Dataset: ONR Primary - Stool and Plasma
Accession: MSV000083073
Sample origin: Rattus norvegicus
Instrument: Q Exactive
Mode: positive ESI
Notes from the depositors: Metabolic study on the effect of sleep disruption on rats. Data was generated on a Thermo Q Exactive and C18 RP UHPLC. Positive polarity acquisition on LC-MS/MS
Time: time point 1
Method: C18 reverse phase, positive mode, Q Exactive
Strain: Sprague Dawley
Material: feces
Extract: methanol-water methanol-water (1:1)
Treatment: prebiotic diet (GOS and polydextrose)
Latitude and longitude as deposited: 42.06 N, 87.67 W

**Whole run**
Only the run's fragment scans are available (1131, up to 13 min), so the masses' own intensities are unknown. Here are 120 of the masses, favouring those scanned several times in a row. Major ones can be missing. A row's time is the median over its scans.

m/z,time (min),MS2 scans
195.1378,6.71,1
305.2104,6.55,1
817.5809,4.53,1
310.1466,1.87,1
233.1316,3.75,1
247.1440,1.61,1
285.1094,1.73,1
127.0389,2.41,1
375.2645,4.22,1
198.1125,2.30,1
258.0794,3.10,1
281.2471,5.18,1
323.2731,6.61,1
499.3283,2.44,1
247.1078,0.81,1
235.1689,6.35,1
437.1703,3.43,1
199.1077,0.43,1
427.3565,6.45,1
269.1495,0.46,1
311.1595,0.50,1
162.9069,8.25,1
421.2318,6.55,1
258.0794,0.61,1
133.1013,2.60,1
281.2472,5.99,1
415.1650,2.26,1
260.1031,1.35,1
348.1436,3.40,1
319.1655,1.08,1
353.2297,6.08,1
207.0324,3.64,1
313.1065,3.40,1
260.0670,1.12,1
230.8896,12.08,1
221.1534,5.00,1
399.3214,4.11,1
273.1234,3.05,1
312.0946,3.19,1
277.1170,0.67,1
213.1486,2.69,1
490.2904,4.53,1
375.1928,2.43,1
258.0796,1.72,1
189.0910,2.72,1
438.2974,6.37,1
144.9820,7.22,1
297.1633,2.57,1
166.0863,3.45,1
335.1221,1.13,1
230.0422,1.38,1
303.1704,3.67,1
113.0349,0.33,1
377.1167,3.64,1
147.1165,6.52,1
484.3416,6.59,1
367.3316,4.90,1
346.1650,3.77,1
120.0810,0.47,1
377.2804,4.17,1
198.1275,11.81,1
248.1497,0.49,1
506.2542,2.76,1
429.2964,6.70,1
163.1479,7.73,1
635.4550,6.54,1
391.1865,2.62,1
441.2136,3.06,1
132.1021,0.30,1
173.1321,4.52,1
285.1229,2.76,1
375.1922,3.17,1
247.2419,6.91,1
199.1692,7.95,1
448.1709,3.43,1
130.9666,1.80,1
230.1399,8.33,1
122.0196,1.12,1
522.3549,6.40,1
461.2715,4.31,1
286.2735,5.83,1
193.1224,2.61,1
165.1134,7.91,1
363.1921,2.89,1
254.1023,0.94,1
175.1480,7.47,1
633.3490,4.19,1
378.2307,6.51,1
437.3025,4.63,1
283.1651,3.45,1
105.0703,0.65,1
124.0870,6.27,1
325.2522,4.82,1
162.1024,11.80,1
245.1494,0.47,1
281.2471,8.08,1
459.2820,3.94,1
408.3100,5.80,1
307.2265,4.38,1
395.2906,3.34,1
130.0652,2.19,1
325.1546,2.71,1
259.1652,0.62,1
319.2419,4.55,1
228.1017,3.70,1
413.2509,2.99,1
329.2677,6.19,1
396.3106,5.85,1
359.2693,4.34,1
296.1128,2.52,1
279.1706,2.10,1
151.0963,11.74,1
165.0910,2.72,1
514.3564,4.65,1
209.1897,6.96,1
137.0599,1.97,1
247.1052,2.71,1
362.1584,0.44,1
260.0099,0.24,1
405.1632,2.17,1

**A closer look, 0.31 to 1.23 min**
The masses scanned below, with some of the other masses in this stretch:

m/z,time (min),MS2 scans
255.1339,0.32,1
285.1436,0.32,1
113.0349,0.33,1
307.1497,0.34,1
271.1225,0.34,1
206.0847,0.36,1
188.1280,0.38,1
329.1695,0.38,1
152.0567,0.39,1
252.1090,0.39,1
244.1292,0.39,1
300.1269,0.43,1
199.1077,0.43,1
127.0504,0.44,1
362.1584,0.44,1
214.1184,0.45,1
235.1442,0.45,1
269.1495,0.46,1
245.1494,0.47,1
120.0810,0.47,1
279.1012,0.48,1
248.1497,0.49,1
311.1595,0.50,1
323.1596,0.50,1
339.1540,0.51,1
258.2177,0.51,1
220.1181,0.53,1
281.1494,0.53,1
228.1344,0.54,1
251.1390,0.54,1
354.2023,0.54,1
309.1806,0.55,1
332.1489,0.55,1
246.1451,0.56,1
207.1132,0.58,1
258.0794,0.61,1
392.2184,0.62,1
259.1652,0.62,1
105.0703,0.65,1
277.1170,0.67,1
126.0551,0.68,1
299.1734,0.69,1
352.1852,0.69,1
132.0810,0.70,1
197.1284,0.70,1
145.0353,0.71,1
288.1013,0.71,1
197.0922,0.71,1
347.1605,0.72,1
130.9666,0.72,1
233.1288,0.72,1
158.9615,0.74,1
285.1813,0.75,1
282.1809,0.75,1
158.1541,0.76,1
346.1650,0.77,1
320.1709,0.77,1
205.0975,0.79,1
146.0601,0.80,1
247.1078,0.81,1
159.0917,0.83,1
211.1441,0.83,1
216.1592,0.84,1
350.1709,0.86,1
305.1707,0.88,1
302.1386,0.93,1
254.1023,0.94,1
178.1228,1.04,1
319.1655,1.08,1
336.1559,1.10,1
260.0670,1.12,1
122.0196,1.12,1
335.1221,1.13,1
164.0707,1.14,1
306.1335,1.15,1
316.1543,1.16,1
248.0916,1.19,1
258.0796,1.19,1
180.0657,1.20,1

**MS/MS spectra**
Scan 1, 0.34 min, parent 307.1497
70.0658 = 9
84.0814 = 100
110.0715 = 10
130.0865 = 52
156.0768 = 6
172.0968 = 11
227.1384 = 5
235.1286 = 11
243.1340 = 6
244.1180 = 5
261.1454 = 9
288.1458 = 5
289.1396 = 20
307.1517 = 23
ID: C12H23N2O7+; most likely C12H22N2O7 as [M+H]+. No structure assigned. Estimated probability 0.98.
Peaks: m/z 307.1517 C12H23N2O7+ (precursor) | m/z 289.1396 C12H21N2O6+ (H2O lost) | m/z 261.1454 C11H21N2O5+ (CH2O2 lost) | m/z 244.1180 C11H18NO5+ (CH5NO2 lost) | m/z 243.1340 C11H19N2O4+ (CH2O2 + H2O lost) | m/z 235.1286 C9H19N2O5+ (C3H4O2 lost) | m/z 172.0968 C8H14NO3+ (C4H9NO4 lost) | m/z 130.0865 C6H12NO2+ (C6H11NO5 lost) | m/z 84.0814 C5H10N+ | m/z 70.0658 C4H8N+

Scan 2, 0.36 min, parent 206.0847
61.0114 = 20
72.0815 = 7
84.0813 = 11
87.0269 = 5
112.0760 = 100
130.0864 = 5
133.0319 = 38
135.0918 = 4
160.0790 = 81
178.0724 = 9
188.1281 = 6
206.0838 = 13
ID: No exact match. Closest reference: Methionine, CSCCC(N)C(=O)O ([M+H]+ 150.0583), shifted by +56.0262 (+C3H4O). 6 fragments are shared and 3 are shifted. Ion C8H16NO3S+, neutral C8H15NO3S. The formula is firmer than the structure.
Peaks: m/z 206.0838 C8H16NO3S+ (precursor) | m/z 160.0790 C7H14NOS+ (CH2O2 lost) | m/z 133.0319 C5H9O2S+ (C3H7NO lost) | m/z 112.0760 C6H10NO+ (C2H6O2S lost) | m/z 87.0269 C4H7S+ (C4H9NO3 lost) | m/z 61.0114 C2H5S+ (C6H11NO3 lost)

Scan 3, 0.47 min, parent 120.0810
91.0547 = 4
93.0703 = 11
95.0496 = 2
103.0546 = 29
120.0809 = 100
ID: Composition C8H10N+; not identified further. Estimated probability 1.00.
Peaks: m/z 120.0809 C8H10N+ (precursor) | m/z 103.0546 C8H7+ (NH3 lost) | m/z 93.0703 C7H9+ (HCN lost) | m/z 91.0547 C7H7+ (CH3N lost)

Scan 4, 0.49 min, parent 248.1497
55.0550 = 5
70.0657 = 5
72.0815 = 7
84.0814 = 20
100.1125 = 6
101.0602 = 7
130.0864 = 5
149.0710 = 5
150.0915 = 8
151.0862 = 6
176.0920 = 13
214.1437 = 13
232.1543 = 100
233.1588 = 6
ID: Ion formula probably C11H22NO5+.

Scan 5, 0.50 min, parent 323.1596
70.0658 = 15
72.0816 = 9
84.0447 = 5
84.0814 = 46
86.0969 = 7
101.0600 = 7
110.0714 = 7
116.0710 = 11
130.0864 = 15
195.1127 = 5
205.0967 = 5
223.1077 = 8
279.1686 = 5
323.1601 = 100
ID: Composition C16H23N2O5+; not identified further. Estimated probability 0.91.
Peaks: m/z 323.1601 C16H23N2O5+ (precursor) | m/z 223.1077 C11H15N2O3+ (C5H8O2 lost) | m/z 205.0967 C11H13N2O2+ (C5H10O3 lost) | m/z 195.1127 C10H15N2O2+ (C6H8O3 lost) | m/z 130.0864 C6H12NO2+ (C10H11NO3 lost) | m/z 116.0710 C5H10NO2+ | m/z 101.0600 C5H9O2+ | m/z 86.0969 C5H12N+ | m/z 84.0814 C5H10N+ | m/z 84.0447 C4H6NO+ | m/z 72.0816 C4H10N+ | m/z 70.0658 C4H8N+

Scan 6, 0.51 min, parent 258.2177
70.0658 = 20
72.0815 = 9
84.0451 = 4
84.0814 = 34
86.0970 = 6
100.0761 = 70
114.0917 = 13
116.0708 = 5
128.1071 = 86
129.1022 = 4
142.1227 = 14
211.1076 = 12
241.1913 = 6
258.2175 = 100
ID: Ion formula probably C13H28N3O2+. Estimated probability 0.78.
Peaks: m/z 258.2175 C13H28N3O2+ (precursor) | m/z 241.1913 C13H25N2O2+ (NH3 lost) | m/z 142.1227 C8H16NO+ (C5H12N2O lost) | m/z 129.1022 C6H13N2O+ (C7H15NO lost) | m/z 128.1071 C7H14NO+ (C6H14N2O lost) | m/z 116.0708 C5H10NO2+ (C8H18N2 lost) | m/z 114.0917 C6H12NO+ (C7H16N2O lost) | m/z 100.0761 C5H10NO+ (C8H18N2O lost) | m/z 86.0970 C5H12N+ (C8H16N2O2 lost) | m/z 84.0814 C5H10N+ (C8H18N2O2 lost) | m/z 84.0451 C4H6NO+ (C9H22N2O lost) | m/z 72.0815 C4H10N+ (C9H18N2O2 lost) | m/z 70.0658 C4H8N+ (C9H20N2O2 lost)

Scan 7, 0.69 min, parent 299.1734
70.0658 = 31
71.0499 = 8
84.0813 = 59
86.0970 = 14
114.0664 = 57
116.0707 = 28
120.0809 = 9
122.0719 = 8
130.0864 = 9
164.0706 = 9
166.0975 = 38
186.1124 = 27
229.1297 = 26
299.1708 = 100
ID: Ion formula probably C13H23N4O4+. Estimated probability 0.64.
Peaks: m/z 299.1708 C13H23N4O4+ (precursor) | m/z 229.1297 C9H17N4O3+ (C4H6O lost) | m/z 186.1124 C9H16NO3+ (C4H7N3O lost) | m/z 166.0975 C8H12N3O+ (C5H11NO3 lost) | m/z 164.0706 C9H10NO2+ (C4H13N3O2 lost) | m/z 130.0864 C6H12NO2+ (C7H11N3O2 lost) | m/z 122.0719 C6H8N3+ (C7H15NO4 lost) | m/z 120.0809 C8H10N+ (C5H13N3O4 lost) | m/z 116.0707 C5H10NO2+ (C8H13N3O2 lost) | m/z 114.0664 C4H8N3O+ (C9H15NO3 lost) | m/z 86.0970 C5H12N+ | m/z 84.0813 C5H10N+ | m/z 71.0499 C4H7O+ | m/z 70.0658 C4H8N+

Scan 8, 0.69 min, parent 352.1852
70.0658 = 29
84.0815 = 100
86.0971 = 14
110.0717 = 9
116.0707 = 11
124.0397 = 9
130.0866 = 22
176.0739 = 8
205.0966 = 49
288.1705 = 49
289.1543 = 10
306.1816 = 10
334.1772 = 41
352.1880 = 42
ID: Composition C17H26N3O5+; not identified further. Estimated probability 0.98. Likely class: Carboxylic acids and derivatives.
Peaks: m/z 352.1880 C17H26N3O5+ (precursor) | m/z 334.1772 C17H24N3O4+ (H2O lost) | m/z 306.1816 C16H24N3O3+ (CH2O2 lost) | m/z 289.1543 C16H21N2O3+ (CH5NO2 lost) | m/z 288.1705 C16H22N3O2+ (CH2O2 + H2O lost) | m/z 205.0966 C11H13N2O2+ (C6H13NO3 lost) | m/z 130.0866 C6H12NO2+ | m/z 124.0397 C6H6NO2+ | m/z 116.0707 C5H10NO2+ | m/z 110.0717 C5H8N3+ | m/z 86.0971 C5H12N+ | m/z 84.0815 C5H10N+ | m/z 70.0658 C4H8N+

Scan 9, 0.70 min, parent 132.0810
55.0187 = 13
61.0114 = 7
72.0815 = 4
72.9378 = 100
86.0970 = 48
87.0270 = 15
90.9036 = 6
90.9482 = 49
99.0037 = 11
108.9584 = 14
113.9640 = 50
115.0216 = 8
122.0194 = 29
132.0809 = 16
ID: Ion formula probably C9H10N+. Some main peaks are unassigned, so the spectrum may be mixed.

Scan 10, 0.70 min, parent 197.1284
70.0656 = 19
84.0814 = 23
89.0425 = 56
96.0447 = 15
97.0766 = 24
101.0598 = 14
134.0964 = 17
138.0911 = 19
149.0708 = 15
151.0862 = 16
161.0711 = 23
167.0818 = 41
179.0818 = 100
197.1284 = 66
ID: Ion formula probably C10H17N2O2+. Estimated probability 0.75.
Peaks: m/z 197.1284 C10H17N2O2+ (precursor) | m/z 167.0818 C8H11N2O2+ (C2H6 lost) | m/z 151.0862 C8H11N2O+ (C2H6O lost) | m/z 149.0708 C8H9N2O+ | m/z 138.0911 C8H12NO+ (C2H5NO lost) | m/z 134.0964 C9H12N+ (CH5NO2 lost) | m/z 101.0598 C5H9O2+ (C5H8N2 lost) | m/z 97.0766 C5H9N2+ (C5H8O2 lost) | m/z 96.0447 C5H6NO+ (C5H11NO lost) | m/z 84.0814 C5H10N+ (C5H7NO2 lost) | m/z 70.0656 C4H8N+ (C6H9NO2 lost)

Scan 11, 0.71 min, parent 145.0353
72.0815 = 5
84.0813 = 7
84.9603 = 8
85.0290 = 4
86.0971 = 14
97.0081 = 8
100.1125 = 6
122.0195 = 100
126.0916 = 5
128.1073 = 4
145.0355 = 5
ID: No formula scored well. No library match.

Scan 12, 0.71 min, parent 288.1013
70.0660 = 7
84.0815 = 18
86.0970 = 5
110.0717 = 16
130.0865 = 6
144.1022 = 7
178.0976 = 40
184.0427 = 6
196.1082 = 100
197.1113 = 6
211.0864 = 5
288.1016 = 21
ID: By mass alone: 144.1022 C7H14NO2+, 130.0865 C6H12NO2+, 110.0717 C5H8N3+, 84.0815 C5H10N+. Often a marker: 110.0717 (histidine immonium), 84.0815 (lysine or pipecolate immonium); isomers are possible. Candidate ion formulas, none certain: C11H18N3O4S+ 0.18. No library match.

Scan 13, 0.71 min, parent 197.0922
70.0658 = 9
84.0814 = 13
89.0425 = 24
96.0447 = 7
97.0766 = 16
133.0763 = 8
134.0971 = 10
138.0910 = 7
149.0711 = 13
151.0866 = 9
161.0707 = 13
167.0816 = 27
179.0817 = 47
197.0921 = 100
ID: Ion formula probably C9H13N2O3+. Estimated probability 0.80.
Peaks: m/z 197.0921 C9H13N2O3+ (precursor) | m/z 179.0817 C9H11N2O2+ (H2O lost) | m/z 167.0816 C8H11N2O2+ (CH2O lost) | m/z 161.0707 C9H9N2O+ (2 H2O lost) | m/z 151.0866 C8H11N2O+ (CH2O2 lost) | m/z 149.0711 C8H9N2O+ (CH4O2 lost) | m/z 138.0910 C8H12NO+ (CHNO2 lost) | m/z 133.0763 C8H9N2+ (CH2O2 + H2O lost) | m/z 97.0766 C5H9N2+ (C4H4O3 lost) | m/z 96.0447 C5H6NO+ (C4H7NO2 lost) | m/z 84.0814 C5H10N+ (C4H3NO3 lost) | m/z 70.0658 C4H8N+ (C5H5NO3 lost)

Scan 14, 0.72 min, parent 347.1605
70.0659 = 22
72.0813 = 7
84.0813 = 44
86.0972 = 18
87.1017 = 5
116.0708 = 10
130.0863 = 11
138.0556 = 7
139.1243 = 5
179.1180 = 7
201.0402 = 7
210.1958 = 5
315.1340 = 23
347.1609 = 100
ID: By mass alone: 138.0556 C7H8NO2+, 130.0863 C6H12NO2+, 116.0708 C5H10NO2+, 86.0972 C5H12N+, 84.0813 C5H10N+, 72.0813 C4H10N+. Often a marker: 86.0972 (leucine or isoleucine immonium), 84.0813 (lysine or pipecolate immonium); isomers are possible. No formula scored well. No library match.

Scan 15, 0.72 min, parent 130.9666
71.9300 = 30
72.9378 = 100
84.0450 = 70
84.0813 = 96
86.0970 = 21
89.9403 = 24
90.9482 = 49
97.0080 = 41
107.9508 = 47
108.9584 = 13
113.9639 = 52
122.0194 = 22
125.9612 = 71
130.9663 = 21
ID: Likely inorganic or metal-containing ion. Estimated probability 0.80.

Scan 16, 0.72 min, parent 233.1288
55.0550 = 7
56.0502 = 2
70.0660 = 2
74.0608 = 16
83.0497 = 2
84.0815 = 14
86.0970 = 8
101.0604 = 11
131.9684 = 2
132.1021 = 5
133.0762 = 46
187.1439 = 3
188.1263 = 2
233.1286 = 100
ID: Ion formula probably C13H17N2O2+. This scan alone may not settle the call. Estimated probability 0.66.
Peaks: m/z 233.1286 C13H17N2O2+ (precursor) | m/z 133.0762 C8H9N2+ (C5H8O2 lost) | m/z 101.0604 C5H9O2+ (C8H8N2 lost) | m/z 86.0970 C5H12N+ (C8H5NO2 lost) | m/z 84.0815 C5H10N+ (C8H7NO2 lost) | m/z 83.0497 C5H7O+ (C8H10N2O lost) | m/z 74.0608 C3H8NO+ (C10H9NO lost) | m/z 70.0660 C4H8N+ (C9H9NO2 lost) | m/z 56.0502 C3H6N+ (C10H11NO2 lost) | m/z 55.0550 C4H7+ (C9H10N2O2 lost)

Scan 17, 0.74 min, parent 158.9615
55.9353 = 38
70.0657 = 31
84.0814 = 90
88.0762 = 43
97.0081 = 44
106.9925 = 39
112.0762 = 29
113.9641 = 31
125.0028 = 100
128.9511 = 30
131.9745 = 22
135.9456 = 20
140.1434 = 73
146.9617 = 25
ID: Likely salt cluster ion. This scan alone may not settle the call. Estimated probability 0.94.

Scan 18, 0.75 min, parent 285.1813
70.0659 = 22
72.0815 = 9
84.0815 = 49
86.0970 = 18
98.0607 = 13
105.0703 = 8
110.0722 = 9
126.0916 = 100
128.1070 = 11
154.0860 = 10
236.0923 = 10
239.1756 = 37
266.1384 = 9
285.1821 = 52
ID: C14H25N2O4+; most likely C14H24N2O4 as [M+H]+. No structure assigned. Estimated probability 0.84.
Peaks: m/z 285.1821 C14H25N2O4+ (precursor) | m/z 239.1756 C13H23N2O2+ (CH2O2 lost) | m/z 154.0860 C8H12NO2+ (C6H13NO2 lost) | m/z 128.1070 C7H14NO+ (C7H11NO3 lost) | m/z 126.0916 C7H12NO+ (C7H13NO3 lost) | m/z 105.0703 C8H9+ (C6H16N2O4 lost) | m/z 98.0607 C5H8NO+ (C9H17NO3 lost) | m/z 86.0970 C5H12N+ (C9H13NO4 lost) | m/z 84.0815 C5H10N+ | m/z 72.0815 C4H10N+ | m/z 70.0659 C4H8N+
Candidates for C14H24N2O4 [M+H]+, with the chance of each: 0.14 CCC(C)C(NC(=O)C1CCCN(C(C)=O)C1)C(=O)O | 0.86 other

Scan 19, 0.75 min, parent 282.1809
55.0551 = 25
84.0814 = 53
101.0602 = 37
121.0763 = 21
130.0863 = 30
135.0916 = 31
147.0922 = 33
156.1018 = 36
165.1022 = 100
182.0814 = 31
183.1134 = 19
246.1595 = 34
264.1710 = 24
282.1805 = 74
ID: Composition C14H24N3O3+; not identified further. Estimated probability 0.94.
Peaks: m/z 282.1805 C14H24N3O3+ (precursor) | m/z 264.1710 C14H22N3O2+ (H2O lost) | m/z 183.1134 C9H15N2O2+ (C5H9NO lost) | m/z 182.0814 C9H12NO3+ (C5H12N2 lost) | m/z 165.1022 C9H13N2O+ (C5H11NO2 lost) | m/z 156.1018 C8H14NO2+ (C6H10N2O lost) | m/z 147.0922 C9H11N2+ (C5H13NO3 lost) | m/z 135.0916 C8H11N2+ (C6H13NO3 lost) | m/z 130.0863 C6H12NO2+ (C8H12N2O lost) | m/z 121.0763 C7H9N2+ (C7H15NO3 lost) | m/z 101.0602 C5H9O2+ (C9H15N3O lost) | m/z 84.0814 C5H10N+ (C9H14N2O3 lost) | m/z 55.0551 C4H7+

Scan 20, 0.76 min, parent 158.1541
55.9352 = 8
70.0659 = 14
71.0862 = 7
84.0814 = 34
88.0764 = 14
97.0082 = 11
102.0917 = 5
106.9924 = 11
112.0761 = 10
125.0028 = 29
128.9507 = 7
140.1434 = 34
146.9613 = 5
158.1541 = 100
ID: Ion formula probably C9H20NO+. Estimated probability 0.53.
Peaks: m/z 158.1541 C9H20NO+ (precursor) | m/z 140.1434 C9H18N+ (H2O lost) | m/z 102.0917 C5H12NO+ (C4H8 lost) | m/z 88.0764 C4H10NO+ (C5H10 lost) | m/z 84.0814 C5H10N+ (C4H10O lost) | m/z 71.0862 C5H11+ (C4H9NO lost) | m/z 70.0659 C4H8N+ (C5H12O lost)

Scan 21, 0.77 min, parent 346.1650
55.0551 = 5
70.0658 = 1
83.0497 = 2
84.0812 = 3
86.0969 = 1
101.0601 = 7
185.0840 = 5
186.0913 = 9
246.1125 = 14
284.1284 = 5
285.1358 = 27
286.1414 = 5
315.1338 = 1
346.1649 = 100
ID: Candidate ion formulas, none certain: C19H24NO5+ 0.69. If C19H24NO5+: assigned ions: 284.1284 C17H18NO3+, 246.1125 C14H16NO3+, 186.0913 C12H12NO+, 101.0601 C5H9O2+, 86.0969 C5H12N+, 84.0812 C5H10N+, 83.0497 C5H7O+, 70.0658 C4H8N+, 55.0551 C4H7+. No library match.

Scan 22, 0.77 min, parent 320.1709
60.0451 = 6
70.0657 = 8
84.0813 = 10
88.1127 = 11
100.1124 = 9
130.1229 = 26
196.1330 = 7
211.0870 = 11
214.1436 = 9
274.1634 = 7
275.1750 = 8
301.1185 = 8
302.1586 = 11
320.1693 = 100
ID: By mass alone: 130.1229 C7H16NO+, 100.1124 C6H14N+, 88.1127 C5H14N+, 84.0813 C5H10N+, 70.0657 C4H8N+, 60.0451 C2H6NO+. Often a marker: 84.0813 (lysine or pipecolate immonium), 70.0657 (proline immonium); isomers are possible. No formula scored well. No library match.

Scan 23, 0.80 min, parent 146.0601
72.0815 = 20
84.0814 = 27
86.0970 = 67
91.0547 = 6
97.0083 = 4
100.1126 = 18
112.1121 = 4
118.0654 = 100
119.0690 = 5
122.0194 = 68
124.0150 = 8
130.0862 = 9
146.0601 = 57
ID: Composition C9H8NO+; not identified further. This scan alone may not settle the call. Some main peaks are unassigned, so the spectrum may be mixed.

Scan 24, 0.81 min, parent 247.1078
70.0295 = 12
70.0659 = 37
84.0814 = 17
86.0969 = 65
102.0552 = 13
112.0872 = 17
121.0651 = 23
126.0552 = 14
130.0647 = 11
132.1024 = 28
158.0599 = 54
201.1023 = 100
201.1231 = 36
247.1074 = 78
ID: Ion formula probably C13H15N2O3+. Estimated probability 0.76.
Peaks: m/z 247.1074 C13H15N2O3+ (precursor) | m/z 201.1023 C12H13N2O+ (CH2O2 lost) | m/z 158.0599 C10H8NO+ (C3H7NO2 lost) | m/z 130.0647 C9H8N+ (C4H7NO3 lost) | m/z 126.0552 C6H8NO2+ (C7H7NO lost) | m/z 121.0651 C8H9O+ (C5H6N2O2 lost) | m/z 102.0552 C4H8NO2+ (C9H7NO lost) | m/z 84.0814 C5H10N+ (C8H5NO3 lost) | m/z 70.0659 C4H8N+ (C9H7NO3 lost) | m/z 70.0295 C3H4NO+ (C10H11NO2 lost)

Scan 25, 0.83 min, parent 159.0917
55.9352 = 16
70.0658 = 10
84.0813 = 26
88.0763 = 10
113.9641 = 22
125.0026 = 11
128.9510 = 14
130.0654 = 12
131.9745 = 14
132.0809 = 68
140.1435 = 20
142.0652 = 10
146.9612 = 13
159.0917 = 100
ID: Ion formula probably C10H11N2+.

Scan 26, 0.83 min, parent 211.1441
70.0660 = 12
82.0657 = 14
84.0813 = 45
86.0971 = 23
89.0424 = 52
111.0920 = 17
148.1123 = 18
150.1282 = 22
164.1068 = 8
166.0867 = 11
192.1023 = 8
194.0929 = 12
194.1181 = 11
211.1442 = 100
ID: Composition C11H19N2O2+; not identified further. Estimated probability 0.98.
Peaks: m/z 211.1442 C11H19N2O2+ (precursor) | m/z 194.1181 C11H16NO2+ (NH3 lost) | m/z 166.0867 C9H12NO2+ (C2H7N lost) | m/z 164.1068 C10H14NO+ (CH5NO lost) | m/z 150.1282 C10H16N+ (CH3NO2 lost) | m/z 148.1123 C10H14N+ (CH5NO2 lost) | m/z 111.0920 C6H11N2+ (C5H8O2 lost) | m/z 86.0971 C5H12N+ (C6H7NO2 lost) | m/z 84.0813 C5H10N+ (C6H9NO2 lost) | m/z 82.0657 C5H8N+ (C6H11NO2 lost) | m/z 70.0660 C4H8N+ (C7H11NO2 lost)

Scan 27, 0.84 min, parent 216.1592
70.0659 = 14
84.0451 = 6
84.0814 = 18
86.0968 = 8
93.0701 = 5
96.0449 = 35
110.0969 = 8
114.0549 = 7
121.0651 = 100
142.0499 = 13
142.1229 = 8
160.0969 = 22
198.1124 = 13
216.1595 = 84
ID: C11H22NO3+; most likely C11H21NO3 as [M+H]+. No structure assigned. Estimated probability 0.82.
Peaks: m/z 216.1595 C11H22NO3+ (precursor) | m/z 160.0969 C7H14NO3+ (C4H8 lost) | m/z 142.1229 C8H16NO+ (C3H6O2 lost) | m/z 121.0651 C8H9O+ | m/z 114.0549 C5H8NO2+ (C6H14O lost) | m/z 110.0969 C7H12N+ (C4H10O3 lost) | m/z 96.0449 C5H6NO+ | m/z 93.0701 C7H9+ | m/z 86.0968 C5H12N+ (C6H10O3 lost) | m/z 84.0814 C5H10N+ (C6H12O3 lost) | m/z 84.0451 C4H6NO+ (C7H16O2 lost) | m/z 70.0659 C4H8N+ (C7H14O3 lost)
Candidates for C11H21NO3 [M+H]+, with the chance of each: 0.07 CC(=O)CC(C)NC(CC(C)C)C(=O)O | 0.05 CCC=CCCCNC(C(=O)O)C(C)O | 0.03 CCC(C)C(NC(C)CC(C)=O)C(=O)O | 0.85 other

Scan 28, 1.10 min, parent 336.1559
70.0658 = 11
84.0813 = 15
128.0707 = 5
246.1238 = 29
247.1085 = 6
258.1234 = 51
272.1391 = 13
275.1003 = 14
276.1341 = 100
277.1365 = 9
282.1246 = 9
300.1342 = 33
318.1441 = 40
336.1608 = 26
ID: C16H22N3O5+; most likely C16H21N3O5 as [M+H]+. No structure assigned. Estimated probability 0.92.
Peaks: m/z 300.1342 C16H18N3O3+ (2 H2O lost) | m/z 282.1246 C16H16N3O2+ (3 H2O lost) | m/z 276.1341 C14H18N3O3+ (C2H4O2 lost) | m/z 272.1391 C15H18N3O2+ (CH2O2 + H2O lost) | m/z 258.1234 C14H16N3O2+ (C2H6O3 lost) | m/z 247.1085 C13H15N2O3+ (C3H7NO2 lost) | m/z 246.1238 C13H16N3O2+ (C3H6O3 lost) | m/z 128.0707 C6H10NO2+ | m/z 84.0813 C5H10N+ | m/z 70.0658 C4H8N+

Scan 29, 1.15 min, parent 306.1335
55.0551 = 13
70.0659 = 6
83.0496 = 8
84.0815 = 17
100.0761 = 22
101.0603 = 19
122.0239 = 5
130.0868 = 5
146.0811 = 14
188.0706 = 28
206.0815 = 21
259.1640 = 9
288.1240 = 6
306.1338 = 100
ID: Ion formula probably C16H20NO5+. Estimated probability 0.70.
Peaks: m/z 306.1338 C16H20NO5+ (precursor) | m/z 288.1240 C16H18NO4+ (H2O lost) | m/z 206.0815 C11H12NO3+ (C5H8O2 lost) | m/z 188.0706 C11H10NO2+ (C5H10O3 lost) | m/z 146.0811 C6H12NO3+ (C10H8O2 lost) | m/z 130.0868 C6H12NO2+ (C10H8O3 lost) | m/z 122.0239 C6H4NO2+ (C10H16O3 lost) | m/z 101.0603 C5H9O2+ | m/z 100.0761 C5H10NO+ | m/z 84.0815 C5H10N+ | m/z 83.0496 C5H7O+ | m/z 70.0659 C4H8N+ | m/z 55.0551 C4H7+

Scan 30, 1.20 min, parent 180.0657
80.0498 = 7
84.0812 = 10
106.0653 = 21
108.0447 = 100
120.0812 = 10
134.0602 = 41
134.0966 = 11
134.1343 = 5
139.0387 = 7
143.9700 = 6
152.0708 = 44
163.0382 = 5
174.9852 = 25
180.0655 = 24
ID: Composition C9H10NO3+; not identified further. Estimated probability 0.99.
Peaks: m/z 180.0655 C9H10NO3+ (precursor) | m/z 152.0708 C8H10NO2+ (CO lost) | m/z 139.0387 C7H7O3+ (C2H3N lost) | m/z 134.0602 C8H8NO+ (CH2O2 lost) | m/z 108.0447 C6H6NO+ (C3H4O2 lost) | m/z 106.0653 C7H8N+ (C2H2O3 lost) | m/z 80.0498 C5H6N+ (C4H4O3 lost)

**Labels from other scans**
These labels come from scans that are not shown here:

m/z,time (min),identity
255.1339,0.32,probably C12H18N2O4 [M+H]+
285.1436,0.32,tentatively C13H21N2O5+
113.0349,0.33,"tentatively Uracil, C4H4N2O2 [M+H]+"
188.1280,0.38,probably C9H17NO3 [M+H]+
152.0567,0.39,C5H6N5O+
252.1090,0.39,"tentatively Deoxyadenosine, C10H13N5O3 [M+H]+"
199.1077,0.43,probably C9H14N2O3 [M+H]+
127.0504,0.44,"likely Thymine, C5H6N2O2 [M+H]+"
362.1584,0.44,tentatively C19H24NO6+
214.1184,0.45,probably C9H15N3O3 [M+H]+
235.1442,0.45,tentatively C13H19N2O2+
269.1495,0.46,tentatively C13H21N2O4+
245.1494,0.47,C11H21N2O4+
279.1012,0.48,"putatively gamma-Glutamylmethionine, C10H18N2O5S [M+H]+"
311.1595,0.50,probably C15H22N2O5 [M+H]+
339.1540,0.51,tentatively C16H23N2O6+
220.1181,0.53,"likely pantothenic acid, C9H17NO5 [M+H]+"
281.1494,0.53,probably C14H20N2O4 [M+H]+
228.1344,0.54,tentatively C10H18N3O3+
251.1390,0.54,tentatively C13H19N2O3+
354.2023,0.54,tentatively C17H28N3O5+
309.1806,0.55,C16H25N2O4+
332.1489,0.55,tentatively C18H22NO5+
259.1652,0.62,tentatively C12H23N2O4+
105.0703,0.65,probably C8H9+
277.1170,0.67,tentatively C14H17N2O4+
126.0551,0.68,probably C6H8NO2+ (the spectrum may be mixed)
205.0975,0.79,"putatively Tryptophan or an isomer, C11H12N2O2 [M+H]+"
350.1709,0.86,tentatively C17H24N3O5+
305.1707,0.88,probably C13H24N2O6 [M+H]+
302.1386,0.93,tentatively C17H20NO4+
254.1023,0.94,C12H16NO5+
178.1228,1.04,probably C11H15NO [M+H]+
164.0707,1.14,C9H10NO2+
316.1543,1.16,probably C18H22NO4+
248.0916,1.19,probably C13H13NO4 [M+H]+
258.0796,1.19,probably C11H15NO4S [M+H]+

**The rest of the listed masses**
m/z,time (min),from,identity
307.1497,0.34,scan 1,probably C12H22N2O7 [M+H]+
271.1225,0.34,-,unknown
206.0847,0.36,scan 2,probably C8H15NO3S [M+H]+
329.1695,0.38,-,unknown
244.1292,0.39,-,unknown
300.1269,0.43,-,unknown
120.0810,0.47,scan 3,C8H10N+
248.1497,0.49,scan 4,tentatively C11H22NO5+
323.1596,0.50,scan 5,C16H23N2O5+
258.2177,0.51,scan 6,tentatively C13H28N3O2+
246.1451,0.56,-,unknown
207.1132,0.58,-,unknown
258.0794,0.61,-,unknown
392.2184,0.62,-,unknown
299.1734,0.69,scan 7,tentatively C13H23N4O4+
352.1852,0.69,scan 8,C17H26N3O5+
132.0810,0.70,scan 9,tentatively C9H10N+ (the spectrum may be mixed)
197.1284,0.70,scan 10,tentatively C10H17N2O2+
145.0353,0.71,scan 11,unknown
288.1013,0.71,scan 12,unknown
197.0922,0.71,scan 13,tentatively C9H13N2O3+
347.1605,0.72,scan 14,unknown
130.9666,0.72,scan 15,probably an inorganic or metal-containing ion
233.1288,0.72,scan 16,tentatively C13H17N2O2+
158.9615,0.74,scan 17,probably a salt cluster ion
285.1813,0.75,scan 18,probably C14H24N2O4 [M+H]+
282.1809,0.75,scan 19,C14H24N3O3+
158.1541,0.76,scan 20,tentatively C9H20NO+
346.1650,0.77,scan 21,unknown
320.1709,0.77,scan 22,unknown
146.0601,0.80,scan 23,probably C9H8NO+ (the spectrum may be mixed)
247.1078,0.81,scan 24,tentatively C13H15N2O3+
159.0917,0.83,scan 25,tentatively C10H11N2+
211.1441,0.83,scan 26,C11H19N2O2+
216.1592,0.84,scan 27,probably C11H21NO3 [M+H]+
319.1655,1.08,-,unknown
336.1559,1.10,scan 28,probably C16H21N3O5 [M+H]+
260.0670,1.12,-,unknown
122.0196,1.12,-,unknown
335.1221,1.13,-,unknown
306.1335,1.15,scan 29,tentatively C16H20NO5+
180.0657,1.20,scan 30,C9H10NO3+